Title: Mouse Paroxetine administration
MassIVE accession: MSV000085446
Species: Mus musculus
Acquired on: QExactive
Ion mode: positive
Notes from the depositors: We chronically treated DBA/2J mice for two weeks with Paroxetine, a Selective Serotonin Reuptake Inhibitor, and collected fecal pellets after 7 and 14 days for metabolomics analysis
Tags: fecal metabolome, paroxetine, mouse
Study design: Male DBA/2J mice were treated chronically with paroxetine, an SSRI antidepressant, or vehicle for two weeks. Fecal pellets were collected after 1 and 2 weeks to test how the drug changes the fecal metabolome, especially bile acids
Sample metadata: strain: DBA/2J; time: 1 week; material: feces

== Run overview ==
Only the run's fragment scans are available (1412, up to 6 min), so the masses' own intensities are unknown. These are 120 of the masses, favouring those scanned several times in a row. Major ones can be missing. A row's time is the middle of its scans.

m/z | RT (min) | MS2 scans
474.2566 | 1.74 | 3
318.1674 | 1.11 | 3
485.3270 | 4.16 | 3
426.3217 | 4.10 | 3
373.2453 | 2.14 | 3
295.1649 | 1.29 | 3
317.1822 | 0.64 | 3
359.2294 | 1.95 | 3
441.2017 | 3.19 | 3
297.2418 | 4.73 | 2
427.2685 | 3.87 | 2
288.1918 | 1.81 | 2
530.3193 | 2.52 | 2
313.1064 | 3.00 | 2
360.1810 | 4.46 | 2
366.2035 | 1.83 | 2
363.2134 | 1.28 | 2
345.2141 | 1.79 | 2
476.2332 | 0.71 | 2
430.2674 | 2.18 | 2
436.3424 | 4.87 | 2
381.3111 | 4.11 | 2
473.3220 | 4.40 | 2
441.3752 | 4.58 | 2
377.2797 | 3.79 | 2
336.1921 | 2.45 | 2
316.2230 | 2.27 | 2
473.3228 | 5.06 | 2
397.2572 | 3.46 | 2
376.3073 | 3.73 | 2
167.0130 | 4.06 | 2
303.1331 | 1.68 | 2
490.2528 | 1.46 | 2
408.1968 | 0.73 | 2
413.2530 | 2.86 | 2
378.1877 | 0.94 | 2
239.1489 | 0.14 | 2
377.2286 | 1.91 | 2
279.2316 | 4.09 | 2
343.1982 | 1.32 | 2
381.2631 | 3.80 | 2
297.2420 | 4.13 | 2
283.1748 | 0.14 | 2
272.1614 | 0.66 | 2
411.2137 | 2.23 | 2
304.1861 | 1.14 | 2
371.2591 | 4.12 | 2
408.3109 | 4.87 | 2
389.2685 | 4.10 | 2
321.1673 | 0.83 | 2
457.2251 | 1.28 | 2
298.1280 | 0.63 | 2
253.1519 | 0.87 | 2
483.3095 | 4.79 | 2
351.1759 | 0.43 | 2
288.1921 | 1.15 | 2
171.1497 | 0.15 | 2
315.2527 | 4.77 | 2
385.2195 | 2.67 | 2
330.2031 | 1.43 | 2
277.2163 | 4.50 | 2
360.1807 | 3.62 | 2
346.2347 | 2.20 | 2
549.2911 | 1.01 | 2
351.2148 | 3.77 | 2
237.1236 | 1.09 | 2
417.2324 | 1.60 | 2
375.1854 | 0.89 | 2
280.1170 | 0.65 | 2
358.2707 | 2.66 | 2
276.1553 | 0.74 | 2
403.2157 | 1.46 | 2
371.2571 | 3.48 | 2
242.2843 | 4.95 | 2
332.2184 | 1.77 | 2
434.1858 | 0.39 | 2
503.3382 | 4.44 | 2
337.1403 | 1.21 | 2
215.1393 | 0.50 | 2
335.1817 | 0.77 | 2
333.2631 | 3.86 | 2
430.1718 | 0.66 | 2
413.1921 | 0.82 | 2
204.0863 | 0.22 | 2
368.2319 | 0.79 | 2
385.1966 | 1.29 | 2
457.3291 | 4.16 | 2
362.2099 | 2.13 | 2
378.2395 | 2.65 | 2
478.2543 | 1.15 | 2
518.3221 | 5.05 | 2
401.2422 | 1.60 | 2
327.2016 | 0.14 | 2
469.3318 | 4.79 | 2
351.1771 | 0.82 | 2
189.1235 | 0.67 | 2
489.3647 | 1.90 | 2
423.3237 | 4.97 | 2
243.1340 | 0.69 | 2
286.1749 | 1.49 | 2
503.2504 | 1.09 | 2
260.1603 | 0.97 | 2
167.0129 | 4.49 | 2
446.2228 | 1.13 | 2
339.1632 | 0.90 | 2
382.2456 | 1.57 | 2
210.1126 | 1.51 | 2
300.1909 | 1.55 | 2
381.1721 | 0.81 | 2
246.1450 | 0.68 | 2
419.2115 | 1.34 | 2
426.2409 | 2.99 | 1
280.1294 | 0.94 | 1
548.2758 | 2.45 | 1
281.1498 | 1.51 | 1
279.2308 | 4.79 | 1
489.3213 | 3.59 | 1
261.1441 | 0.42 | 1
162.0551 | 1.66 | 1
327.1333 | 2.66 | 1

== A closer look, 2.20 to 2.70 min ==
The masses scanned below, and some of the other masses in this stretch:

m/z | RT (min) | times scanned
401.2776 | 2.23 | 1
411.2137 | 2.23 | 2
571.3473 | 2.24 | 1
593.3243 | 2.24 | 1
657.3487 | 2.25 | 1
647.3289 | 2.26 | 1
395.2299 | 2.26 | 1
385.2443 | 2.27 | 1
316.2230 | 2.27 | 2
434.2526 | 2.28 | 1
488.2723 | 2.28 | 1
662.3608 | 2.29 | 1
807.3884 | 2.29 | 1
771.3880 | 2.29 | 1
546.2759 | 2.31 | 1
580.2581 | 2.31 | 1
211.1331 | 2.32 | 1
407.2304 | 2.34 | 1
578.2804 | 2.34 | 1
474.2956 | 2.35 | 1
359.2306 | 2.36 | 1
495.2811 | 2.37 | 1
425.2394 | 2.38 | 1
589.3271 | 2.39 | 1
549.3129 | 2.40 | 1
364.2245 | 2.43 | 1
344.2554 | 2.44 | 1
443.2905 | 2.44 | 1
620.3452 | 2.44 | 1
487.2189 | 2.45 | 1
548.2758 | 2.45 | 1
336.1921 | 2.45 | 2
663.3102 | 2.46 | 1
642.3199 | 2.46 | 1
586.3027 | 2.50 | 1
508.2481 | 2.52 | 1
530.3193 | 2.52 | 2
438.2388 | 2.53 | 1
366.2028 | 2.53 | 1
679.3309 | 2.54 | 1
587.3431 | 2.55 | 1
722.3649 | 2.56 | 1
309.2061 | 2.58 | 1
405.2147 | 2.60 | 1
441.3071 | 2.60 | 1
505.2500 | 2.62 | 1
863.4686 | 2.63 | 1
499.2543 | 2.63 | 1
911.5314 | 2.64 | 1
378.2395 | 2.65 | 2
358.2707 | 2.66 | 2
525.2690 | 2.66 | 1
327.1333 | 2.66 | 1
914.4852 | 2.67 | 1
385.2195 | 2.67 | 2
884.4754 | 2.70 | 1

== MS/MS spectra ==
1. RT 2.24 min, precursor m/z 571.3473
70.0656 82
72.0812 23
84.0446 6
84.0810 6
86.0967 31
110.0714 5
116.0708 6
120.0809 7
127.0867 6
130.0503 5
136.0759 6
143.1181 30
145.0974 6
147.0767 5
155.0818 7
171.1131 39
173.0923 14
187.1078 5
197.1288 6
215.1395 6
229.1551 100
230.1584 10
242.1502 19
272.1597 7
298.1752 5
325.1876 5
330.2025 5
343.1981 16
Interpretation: Ion C26H47N6O8+, likely [M+H]+ of C26H46N6O8; structure open. (p = 0.77).
Fragment ions: 70.0656: C4H8N+; 72.0812: C4H10N+; 84.0446: C4H6NO+; 84.0810: C5H10N+; 86.0967: C5H12N+; 110.0714: C5H8N3+; 116.0708: C5H10NO2+; 127.0867: C6H11N2O+; 130.0503: C5H8NO3+; 136.0759: C8H10NO+; 143.1181: C7H15N2O+; 145.0974: C6H13N2O2+; 147.0767: C5H11N2O3+; 155.0818: C7H11N2O2+; 171.1131: C8H15N2O2+; 173.0923: C7H13N2O3+; 187.1078: C8H15N2O3+; 197.1288: C10H17N2O2+; 215.1395: C10H19N2O3+; 229.1551: C11H21N2O3+; 242.1502: C11H20N3O3+; 272.1597: C12H22N3O4+; 330.2025: C15H28N3O5+; 343.1981: C15H27N4O5+

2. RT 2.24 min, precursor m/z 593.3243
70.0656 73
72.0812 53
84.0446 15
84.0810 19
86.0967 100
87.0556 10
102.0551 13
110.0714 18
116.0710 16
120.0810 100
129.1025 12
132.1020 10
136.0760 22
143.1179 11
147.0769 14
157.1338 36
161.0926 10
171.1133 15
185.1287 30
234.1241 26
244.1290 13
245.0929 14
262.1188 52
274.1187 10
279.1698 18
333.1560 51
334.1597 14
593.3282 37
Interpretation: Ion formula probably C26H46N6NaO8+. This ion alone may not settle the call. (p = 0.70).
Fragment ions: 70.0656: C4H8N+; 72.0812: C4H10N+; 84.0446: C4H6NO+; 84.0810: C5H10N+; 86.0967: C5H12N+; 87.0556: C3H7N2O+; 102.0551: C4H8NO2+; 110.0714: C5H8N3+; 116.0710: C5H10NO2+; 132.1020: C6H14NO2+; 136.0760: C8H10NO+; 143.1179: C7H15N2O+; 147.0769: C5H11N2O3+; 157.1338: C8H17N2O+; 161.0926: C6H13N2O3+; 171.1133: C8H15N2O2+; 185.1287: C9H17N2O2+; 244.1290: C10H18N3O4+; 593.3282: C26H46N6NaO8+ precursor

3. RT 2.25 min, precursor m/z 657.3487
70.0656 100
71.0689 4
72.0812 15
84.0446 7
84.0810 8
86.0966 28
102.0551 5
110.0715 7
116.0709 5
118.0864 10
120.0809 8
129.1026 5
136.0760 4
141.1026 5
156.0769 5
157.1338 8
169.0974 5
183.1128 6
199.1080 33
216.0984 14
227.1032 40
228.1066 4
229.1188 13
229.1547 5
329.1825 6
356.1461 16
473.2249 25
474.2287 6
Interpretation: Ion formula probably C29H49N6O11+. (p = 0.62).
Fragment ions: 70.0656: C4H8N+; 72.0812: C4H10N+; 84.0446: C4H6NO+; 84.0810: C5H10N+; 86.0966: C5H12N+; 102.0551: C4H8NO2+; 110.0715: C5H8N3+; 116.0709: C5H10NO2+; 118.0864: C5H12NO2+; 136.0760: C8H10NO+; 141.1026: C7H13N2O+; 156.0769: C6H10N3O2+; 157.1338: C8H17N2O+; 169.0974: C8H13N2O2+; 183.1128: C9H15N2O2+; 199.1080: C9H15N2O3+; 216.0984: C8H14N3O4+; 229.1547: C11H21N2O3+; 473.2249: C20H33N4O9+ (C9H16N2O2 lost)

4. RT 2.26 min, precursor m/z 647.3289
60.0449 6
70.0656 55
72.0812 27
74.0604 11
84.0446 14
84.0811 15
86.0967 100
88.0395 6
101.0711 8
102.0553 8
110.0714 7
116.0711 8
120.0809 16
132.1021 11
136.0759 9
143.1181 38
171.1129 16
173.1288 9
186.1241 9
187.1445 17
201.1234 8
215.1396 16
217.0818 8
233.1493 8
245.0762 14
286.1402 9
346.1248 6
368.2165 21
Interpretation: Ion formula probably C27H47N6O12+. A better scan would help confirm this. (p = 0.52).
Fragment ions: 60.0449: C2H6NO+; 70.0656: C4H8N+; 72.0812: C4H10N+; 74.0604: C3H8NO+; 84.0446: C4H6NO+; 84.0811: C5H10N+; 86.0967: C5H12N+; 88.0395: C3H6NO2+; 101.0711: C4H9N2O+; 102.0553: C4H8NO2+; 110.0714: C5H8N3+; 116.0711: C5H10NO2+; 132.1021: C6H14NO2+; 136.0759: C8H10NO+; 143.1181: C7H15N2O+; 171.1129: C8H15N2O2+; 173.1288: C8H17N2O2+; 186.1241: C8H16N3O2+; 187.1445: C9H19N2O2+; 201.1234: C9H17N2O3+; 215.1396: C10H19N2O3+; 217.0818: C8H13N2O5+; 233.1493: C10H21N2O4+; 245.0762: C9H13N2O6+; 286.1402: C12H20N3O5+

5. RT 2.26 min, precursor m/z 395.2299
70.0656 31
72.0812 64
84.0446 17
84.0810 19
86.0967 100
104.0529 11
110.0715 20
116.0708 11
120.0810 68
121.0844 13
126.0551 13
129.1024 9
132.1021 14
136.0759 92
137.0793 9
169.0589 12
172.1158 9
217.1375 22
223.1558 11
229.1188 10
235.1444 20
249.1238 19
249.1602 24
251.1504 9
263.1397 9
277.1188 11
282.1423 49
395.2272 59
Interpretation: Ion formula probably C17H32N4NaO5+. (p = 0.52).
Fragment ions: 70.0656: C4H8N+; 72.0812: C4H10N+; 84.0446: C4H6NO+; 84.0810: C5H10N+; 86.0967: C5H12N+; 110.0715: C5H8N3+; 116.0708: C5H10NO2+; 126.0551: C6H8NO2+; 132.1021: C6H14NO2+; 136.0759: C8H10NO+; 169.0589: C5H10N2NaO3+; 223.1558: C11H19N4O+ (C6H13NaO4 lost); 249.1602: C14H21N2O2+; 263.1397: C14H19N2O3+; 282.1423: C11H21N3NaO4+ (C6H11NO lost); 395.2272: C17H32N4NaO5+ precursor

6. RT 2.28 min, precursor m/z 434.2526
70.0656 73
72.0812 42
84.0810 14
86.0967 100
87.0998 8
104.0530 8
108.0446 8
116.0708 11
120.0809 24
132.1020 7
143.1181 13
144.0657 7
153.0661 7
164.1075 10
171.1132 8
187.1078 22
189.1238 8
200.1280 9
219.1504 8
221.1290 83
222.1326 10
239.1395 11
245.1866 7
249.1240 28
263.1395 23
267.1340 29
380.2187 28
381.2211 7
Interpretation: Fragments with one fitting formula: 144.0657 C6H10NO3+, 116.0708 C5H10NO2+, 86.0967 C5H12N+, 84.0810 C5H10N+, 72.0812 C4H10N+, 70.0656 C4H8N+. Commonly read as 86.0967 (leucine or isoleucine immonium), 70.0656 (proline immonium), though other structures fit.

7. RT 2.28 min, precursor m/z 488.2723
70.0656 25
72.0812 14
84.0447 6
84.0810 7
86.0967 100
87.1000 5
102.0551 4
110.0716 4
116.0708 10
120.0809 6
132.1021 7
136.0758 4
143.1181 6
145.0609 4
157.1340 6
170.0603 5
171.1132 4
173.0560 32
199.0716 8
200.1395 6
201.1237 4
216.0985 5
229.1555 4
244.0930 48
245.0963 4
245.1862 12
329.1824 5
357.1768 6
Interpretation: Ion formula probably C21H38N5O8+. (p = 0.61).
Fragment ions: 70.0656: C4H8N+; 72.0812: C4H10N+; 84.0447: C4H6NO+; 84.0810: C5H10N+; 86.0967: C5H12N+; 102.0551: C4H8NO2+; 110.0716: C5H8N3+; 116.0708: C5H10NO2+; 132.1021: C6H14NO2+; 136.0758: C8H10NO+; 143.1181: C7H15N2O+; 145.0609: C5H9N2O3+; 157.1340: C8H17N2O+; 170.0603: C11H8NO+; 173.0560: C6H9N2O4+; 199.0716: C8H11N2O4+; 200.1395: C9H18N3O2+; 216.0985: C8H14N3O4+; 244.0930: C9H14N3O5+; 245.1862: C12H25N2O3+; 329.1824: C14H25N4O5+ (C7H13NO3 lost); 357.1768: C15H25N4O6+ (C6H13NO2 lost)

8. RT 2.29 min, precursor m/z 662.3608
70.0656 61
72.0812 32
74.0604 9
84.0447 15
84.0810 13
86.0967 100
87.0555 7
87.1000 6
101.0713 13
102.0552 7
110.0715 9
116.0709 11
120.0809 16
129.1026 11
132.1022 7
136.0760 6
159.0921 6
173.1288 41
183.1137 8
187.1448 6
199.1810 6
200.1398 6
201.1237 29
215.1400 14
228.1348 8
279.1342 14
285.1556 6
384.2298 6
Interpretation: Fragments with one fitting formula: 116.0709 C5H10NO2+, 102.0552 C4H8NO2+, 101.0713 C4H9N2O+, 87.0555 C3H7N2O+, 86.0967 C5H12N+, 84.0810 C5H10N+, 84.0447 C4H6NO+, 74.0604 C3H8NO+, 72.0812 C4H10N+, 70.0656 C4H8N+. Commonly read as 86.0967 (leucine or isoleucine immonium), 84.0447 (glutamate or glutamine fragment), 70.0656 (proline immonium), though other structures fit.

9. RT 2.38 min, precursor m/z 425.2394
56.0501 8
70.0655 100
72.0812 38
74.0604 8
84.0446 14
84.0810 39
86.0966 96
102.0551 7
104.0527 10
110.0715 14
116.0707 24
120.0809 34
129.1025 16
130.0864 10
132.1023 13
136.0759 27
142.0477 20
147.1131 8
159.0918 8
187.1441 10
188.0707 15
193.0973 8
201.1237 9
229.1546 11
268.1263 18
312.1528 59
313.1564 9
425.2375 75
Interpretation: Ion formula probably C18H34N4NaO6+. (p = 0.53).
Fragment ions: 56.0501: C3H6N+; 70.0655: C4H8N+; 72.0812: C4H10N+; 74.0604: C3H8NO+; 84.0446: C4H6NO+; 84.0810: C5H10N+; 86.0966: C5H12N+; 102.0551: C4H8NO2+; 110.0715: C5H8N3+; 116.0707: C5H10NO2+; 130.0864: C6H12NO2+; 132.1023: C6H14NO2+; 136.0759: C8H10NO+; 142.0477: C4H9NNaO3+; 147.1131: C6H15N2O2+; 159.0918: C10H11N2+; 187.1441: C9H19N2O2+; 188.0707: C11H10NO2+; 193.0973: C10H13N2O2+; 201.1237: C9H17N2O3+; 229.1546: C11H21N2O3+ (C7H13N2NaO3 lost); 268.1263: C10H19N3NaO4+ (C8H15NO2 lost); 312.1528: C12H23N3NaO5+ (C6H11NO lost); 425.2375: C18H34N4NaO6+ precursor

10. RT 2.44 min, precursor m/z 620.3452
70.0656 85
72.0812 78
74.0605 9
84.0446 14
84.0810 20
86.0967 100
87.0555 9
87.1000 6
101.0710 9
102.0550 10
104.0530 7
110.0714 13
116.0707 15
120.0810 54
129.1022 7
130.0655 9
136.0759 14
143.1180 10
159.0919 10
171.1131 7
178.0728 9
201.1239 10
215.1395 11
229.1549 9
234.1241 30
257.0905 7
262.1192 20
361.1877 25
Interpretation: Fragments with one fitting formula: 159.0919 C10H11N2+, 130.0655 C9H8N+, 116.0707 C5H10NO2+, 102.0550 C4H8NO2+, 101.0710 C4H9N2O+, 87.0555 C3H7N2O+, 86.0967 C5H12N+, 84.0810 C5H10N+, 84.0446 C4H6NO+, 74.0605 C3H8NO+, 72.0812 C4H10N+, 70.0656 C4H8N+. Commonly read as 86.0967 (leucine or isoleucine immonium), 84.0810 (lysine or pipecolate immonium), 70.0656 (proline immonium), though other structures fit.

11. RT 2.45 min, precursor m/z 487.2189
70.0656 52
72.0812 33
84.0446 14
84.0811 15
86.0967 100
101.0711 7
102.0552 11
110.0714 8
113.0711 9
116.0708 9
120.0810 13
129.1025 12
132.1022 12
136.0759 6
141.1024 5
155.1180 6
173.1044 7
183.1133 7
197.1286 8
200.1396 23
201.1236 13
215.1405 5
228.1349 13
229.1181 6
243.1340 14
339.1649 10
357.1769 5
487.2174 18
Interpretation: Fragments with one fitting formula: 116.0708 C5H10NO2+, 113.0711 C5H9N2O+, 102.0552 C4H8NO2+, 101.0711 C4H9N2O+, 86.0967 C5H12N+, 84.0811 C5H10N+, 84.0446 C4H6NO+, 72.0812 C4H10N+, 70.0656 C4H8N+. Commonly read as 86.0967 (leucine or isoleucine immonium), 84.0811 (lysine or pipecolate immonium), 70.0656 (proline immonium), though other structures fit.

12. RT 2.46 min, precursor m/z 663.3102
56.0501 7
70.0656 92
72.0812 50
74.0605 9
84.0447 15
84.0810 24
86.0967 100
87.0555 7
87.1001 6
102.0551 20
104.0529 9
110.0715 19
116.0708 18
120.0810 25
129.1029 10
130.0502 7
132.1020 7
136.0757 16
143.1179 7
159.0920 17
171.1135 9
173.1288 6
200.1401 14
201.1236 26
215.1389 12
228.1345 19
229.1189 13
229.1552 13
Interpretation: Fragments with one fitting formula: 130.0502 C5H8NO3+, 116.0708 C5H10NO2+, 102.0551 C4H8NO2+, 87.0555 C3H7N2O+, 86.0967 C5H12N+, 84.0810 C5H10N+, 84.0447 C4H6NO+, 74.0605 C3H8NO+, 72.0812 C4H10N+, 70.0656 C4H8N+, 56.0501 C3H6N+. Commonly read as 86.0967 (leucine or isoleucine immonium), 84.0810 (lysine or pipecolate immonium), 70.0656 (proline immonium), though other structures fit.

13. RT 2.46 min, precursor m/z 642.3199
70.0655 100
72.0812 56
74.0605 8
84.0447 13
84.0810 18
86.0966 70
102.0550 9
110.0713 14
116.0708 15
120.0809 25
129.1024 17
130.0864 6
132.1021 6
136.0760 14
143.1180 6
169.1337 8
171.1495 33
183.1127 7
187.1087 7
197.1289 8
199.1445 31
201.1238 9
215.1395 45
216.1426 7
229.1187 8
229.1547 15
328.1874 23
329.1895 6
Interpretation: Fragments with one fitting formula: 116.0708 C5H10NO2+, 102.0550 C4H8NO2+, 86.0966 C5H12N+, 84.0810 C5H10N+, 84.0447 C4H6NO+, 74.0605 C3H8NO+, 72.0812 C4H10N+, 70.0655 C4H8N+. Commonly read as 86.0966 (leucine or isoleucine immonium), 84.0810 (lysine or pipecolate immonium), 70.0655 (proline immonium), though other structures fit.

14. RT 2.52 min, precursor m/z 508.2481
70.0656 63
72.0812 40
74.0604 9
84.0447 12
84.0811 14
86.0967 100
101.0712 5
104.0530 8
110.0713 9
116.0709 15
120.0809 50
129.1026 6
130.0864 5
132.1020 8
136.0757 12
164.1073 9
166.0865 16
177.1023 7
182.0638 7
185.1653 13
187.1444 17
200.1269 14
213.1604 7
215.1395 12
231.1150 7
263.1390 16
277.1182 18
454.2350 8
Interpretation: Fragments with one fitting formula: 116.0709 C5H10NO2+, 101.0712 C4H9N2O+, 86.0967 C5H12N+, 84.0811 C5H10N+, 84.0447 C4H6NO+, 74.0604 C3H8NO+, 72.0812 C4H10N+, 70.0656 C4H8N+. Commonly read as 86.0967 (leucine or isoleucine immonium), 70.0656 (proline immonium), though other structures fit.

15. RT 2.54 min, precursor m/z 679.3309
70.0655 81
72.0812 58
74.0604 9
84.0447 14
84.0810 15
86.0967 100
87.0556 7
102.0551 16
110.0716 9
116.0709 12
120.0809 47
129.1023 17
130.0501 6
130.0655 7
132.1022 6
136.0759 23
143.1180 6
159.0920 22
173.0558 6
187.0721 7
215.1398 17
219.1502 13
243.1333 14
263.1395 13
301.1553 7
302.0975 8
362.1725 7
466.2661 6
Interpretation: Ion C31H47N6O11+, likely [M+H]+ of C31H46N6O11; structure open. A better scan would help confirm this. (p = 0.85).
Fragment ions: 70.0655: C4H8N+; 72.0812: C4H10N+; 74.0604: C3H8NO+; 84.0447: C4H6NO+; 84.0810: C5H10N+; 86.0967: C5H12N+; 87.0556: C3H7N2O+; 102.0551: C4H8NO2+; 110.0716: C5H8N3+; 116.0709: C5H10NO2+; 130.0501: C5H8NO3+; 130.0655: C9H8N+; 132.1022: C6H14NO2+; 136.0759: C8H10NO+; 143.1180: C7H15N2O+; 159.0920: C10H11N2+; 173.0558: C6H9N2O4+; 215.1398: C10H19N2O3+; 219.1502: C13H19N2O+; 243.1333: C11H19N2O4+; 263.1395: C14H19N2O3+; 301.1553: C17H21N2O3+; 362.1725: C18H24N3O5+

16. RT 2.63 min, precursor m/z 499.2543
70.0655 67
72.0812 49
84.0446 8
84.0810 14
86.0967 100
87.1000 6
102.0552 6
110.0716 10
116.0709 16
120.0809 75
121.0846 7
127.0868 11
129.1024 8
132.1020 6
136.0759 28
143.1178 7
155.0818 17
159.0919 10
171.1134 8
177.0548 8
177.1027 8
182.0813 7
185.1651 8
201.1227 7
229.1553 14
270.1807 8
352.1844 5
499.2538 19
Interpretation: Ion formula probably C26H35N4O6+. This ion alone may not settle the call. (p = 0.56).
Fragment ions: 70.0655: C4H8N+; 72.0812: C4H10N+; 84.0446: C4H6NO+; 84.0810: C5H10N+; 86.0967: C5H12N+; 102.0552: C4H8NO2+; 110.0716: C5H8N3+; 116.0709: C5H10NO2+; 127.0868: C6H11N2O+; 132.1020: C6H14NO2+; 136.0759: C8H10NO+; 143.1178: C7H15N2O+; 155.0818: C7H11N2O2+; 159.0919: C10H11N2+; 171.1134: C8H15N2O2+; 177.0548: C10H9O3+; 177.1027: C10H13N2O+; 182.0813: C9H12NO3+; 185.1651: C10H21N2O+; 201.1227: C9H17N2O3+; 229.1553: C11H21N2O3+; 270.1807: C13H24N3O3+; 499.2538: C26H35N4O6+ precursor

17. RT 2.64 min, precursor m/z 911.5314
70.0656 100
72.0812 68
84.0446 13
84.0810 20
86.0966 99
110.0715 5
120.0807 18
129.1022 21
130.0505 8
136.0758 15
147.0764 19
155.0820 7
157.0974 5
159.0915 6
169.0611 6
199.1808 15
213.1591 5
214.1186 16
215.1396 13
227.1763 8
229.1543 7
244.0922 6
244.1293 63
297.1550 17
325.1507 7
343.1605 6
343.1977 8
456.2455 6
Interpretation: Fragments with one fitting formula: 159.0915 C10H11N2+, 147.0764 C5H11N2O3+, 130.0505 C5H8NO3+, 86.0966 C5H12N+, 84.0810 C5H10N+, 84.0446 C4H6NO+, 72.0812 C4H10N+, 70.0656 C4H8N+. Commonly read as 86.0966 (leucine or isoleucine immonium), 84.0810 (lysine or pipecolate immonium), 70.0656 (proline immonium), though other structures fit.

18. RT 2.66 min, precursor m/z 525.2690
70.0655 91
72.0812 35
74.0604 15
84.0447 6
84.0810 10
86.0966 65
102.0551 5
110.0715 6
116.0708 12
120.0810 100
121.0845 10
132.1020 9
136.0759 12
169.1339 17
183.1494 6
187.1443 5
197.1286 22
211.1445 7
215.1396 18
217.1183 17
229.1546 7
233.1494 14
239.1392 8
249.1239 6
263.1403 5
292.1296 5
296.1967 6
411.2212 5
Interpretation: Fragments with one fitting formula: 116.0708 C5H10NO2+, 102.0551 C4H8NO2+, 86.0966 C5H12N+, 84.0810 C5H10N+, 84.0447 C4H6NO+, 74.0604 C3H8NO+, 72.0812 C4H10N+, 70.0655 C4H8N+. Commonly read as 86.0966 (leucine or isoleucine immonium), 70.0655 (proline immonium), though other structures fit.

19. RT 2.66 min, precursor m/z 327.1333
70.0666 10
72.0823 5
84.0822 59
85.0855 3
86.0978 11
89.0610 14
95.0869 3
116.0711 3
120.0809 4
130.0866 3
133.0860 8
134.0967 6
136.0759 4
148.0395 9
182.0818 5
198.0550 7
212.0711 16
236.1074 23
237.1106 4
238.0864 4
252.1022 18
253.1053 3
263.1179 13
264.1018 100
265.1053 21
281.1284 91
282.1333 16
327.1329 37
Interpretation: Ion C18H19N2O4+, likely [M+H]+ of C18H18N2O4; structure open. (p = 0.82).
Chance of each structure for C18H18N2O4 [M+H]+: NC(CCCCN1C(=O)c2cccc3cccc(c23)C1=O)C(=O)O (in silico): 0.18; not listed: 0.82
Fragment ions: 134.0967: C9H12N+ (C9H7NO4 lost); 148.0395: C8H6NO2+ (C10H13NO2 lost); 182.0818: C9H12NO3+ (C9H7NO lost); 198.0550: C12H8NO2+ (C6H11NO2 lost); 212.0711: C13H10NO2+ (C5H9NO2 lost); 236.1074: C16H14NO+ (C2H5NO3 lost); 252.1022: C16H14NO2+ (C2H5NO2 lost); 263.1179: C17H15N2O+ (CH2O2 + H2O lost); 264.1018: C17H14NO2+ (CH5NO2 lost); 281.1284: C17H17N2O2+ (CH2O2 lost); 327.1329: C18H19N2O4+ precursor

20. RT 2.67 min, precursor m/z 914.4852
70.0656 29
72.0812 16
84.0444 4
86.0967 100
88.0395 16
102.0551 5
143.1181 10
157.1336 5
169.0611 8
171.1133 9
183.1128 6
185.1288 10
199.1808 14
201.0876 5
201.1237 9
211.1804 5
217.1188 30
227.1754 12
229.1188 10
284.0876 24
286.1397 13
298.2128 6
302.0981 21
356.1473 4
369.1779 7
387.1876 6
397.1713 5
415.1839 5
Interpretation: Ion formula probably C40H68N9O15+. (p = 0.78).
Fragment ions: 70.0656: C4H8N+; 72.0812: C4H10N+; 84.0444: C4H6NO+; 86.0967: C5H12N+; 88.0395: C3H6NO2+; 102.0551: C4H8NO2+; 143.1181: C7H15N2O+; 157.1336: C8H17N2O+; 169.0611: C7H9N2O3+; 171.1133: C8H15N2O2+; 183.1128: C9H15N2O2+; 185.1288: C9H17N2O2+; 199.1808: C11H23N2O+; 201.1237: C9H17N2O3+; 211.1804: C12H23N2O+; 227.1754: C12H23N2O2+; 298.2128: C15H28N3O3+

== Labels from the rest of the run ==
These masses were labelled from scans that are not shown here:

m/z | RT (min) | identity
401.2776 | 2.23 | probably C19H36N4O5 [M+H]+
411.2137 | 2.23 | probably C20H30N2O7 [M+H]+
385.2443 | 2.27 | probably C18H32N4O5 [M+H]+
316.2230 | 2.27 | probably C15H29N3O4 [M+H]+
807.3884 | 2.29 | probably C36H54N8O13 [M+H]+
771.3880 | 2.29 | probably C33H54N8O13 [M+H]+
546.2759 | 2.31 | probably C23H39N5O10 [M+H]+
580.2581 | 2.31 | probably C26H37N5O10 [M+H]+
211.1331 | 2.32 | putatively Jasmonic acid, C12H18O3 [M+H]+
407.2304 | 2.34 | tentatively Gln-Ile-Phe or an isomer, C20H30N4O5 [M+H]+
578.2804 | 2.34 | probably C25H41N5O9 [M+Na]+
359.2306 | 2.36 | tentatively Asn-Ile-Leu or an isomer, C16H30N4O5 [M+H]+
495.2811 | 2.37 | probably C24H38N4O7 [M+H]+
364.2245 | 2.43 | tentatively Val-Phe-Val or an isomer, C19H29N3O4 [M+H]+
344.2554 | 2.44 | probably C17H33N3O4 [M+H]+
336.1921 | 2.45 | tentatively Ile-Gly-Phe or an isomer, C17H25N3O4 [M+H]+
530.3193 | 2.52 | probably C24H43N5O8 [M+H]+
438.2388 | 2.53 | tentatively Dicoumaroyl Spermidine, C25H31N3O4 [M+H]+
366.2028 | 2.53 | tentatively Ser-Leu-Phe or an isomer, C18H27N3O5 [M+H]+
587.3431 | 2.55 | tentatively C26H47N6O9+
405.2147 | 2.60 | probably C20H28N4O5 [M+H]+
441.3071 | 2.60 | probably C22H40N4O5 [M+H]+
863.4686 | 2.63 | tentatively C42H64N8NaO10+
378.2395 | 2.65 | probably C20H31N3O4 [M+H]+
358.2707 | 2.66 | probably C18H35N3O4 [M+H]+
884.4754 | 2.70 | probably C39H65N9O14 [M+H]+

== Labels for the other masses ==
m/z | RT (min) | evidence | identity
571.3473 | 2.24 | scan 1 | probably C26H46N6O8 [M+H]+
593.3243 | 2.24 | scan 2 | tentatively C26H46N6NaO8+
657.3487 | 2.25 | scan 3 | tentatively C29H49N6O11+
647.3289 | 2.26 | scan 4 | tentatively C27H47N6O12+
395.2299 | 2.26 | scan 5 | tentatively C17H32N4NaO5+
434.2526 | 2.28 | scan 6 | unknown
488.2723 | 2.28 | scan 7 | tentatively C21H38N5O8+
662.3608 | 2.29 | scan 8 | unknown
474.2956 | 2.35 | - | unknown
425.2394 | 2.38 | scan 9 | tentatively C18H34N4NaO6+
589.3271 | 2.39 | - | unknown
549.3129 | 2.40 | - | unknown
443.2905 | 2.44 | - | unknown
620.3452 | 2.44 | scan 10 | unknown
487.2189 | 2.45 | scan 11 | unknown
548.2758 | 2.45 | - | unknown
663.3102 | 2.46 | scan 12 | unknown
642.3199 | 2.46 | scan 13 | unknown
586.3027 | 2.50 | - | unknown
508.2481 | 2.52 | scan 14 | unknown
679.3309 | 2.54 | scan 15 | probably C31H46N6O11 [M+H]+
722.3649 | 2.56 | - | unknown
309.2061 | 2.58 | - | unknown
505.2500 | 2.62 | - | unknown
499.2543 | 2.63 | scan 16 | tentatively C26H35N4O6+
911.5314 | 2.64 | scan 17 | unknown
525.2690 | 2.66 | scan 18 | unknown
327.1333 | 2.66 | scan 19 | probably C18H18N2O4 [M+H]+
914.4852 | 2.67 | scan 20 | tentatively C40H68N9O15+
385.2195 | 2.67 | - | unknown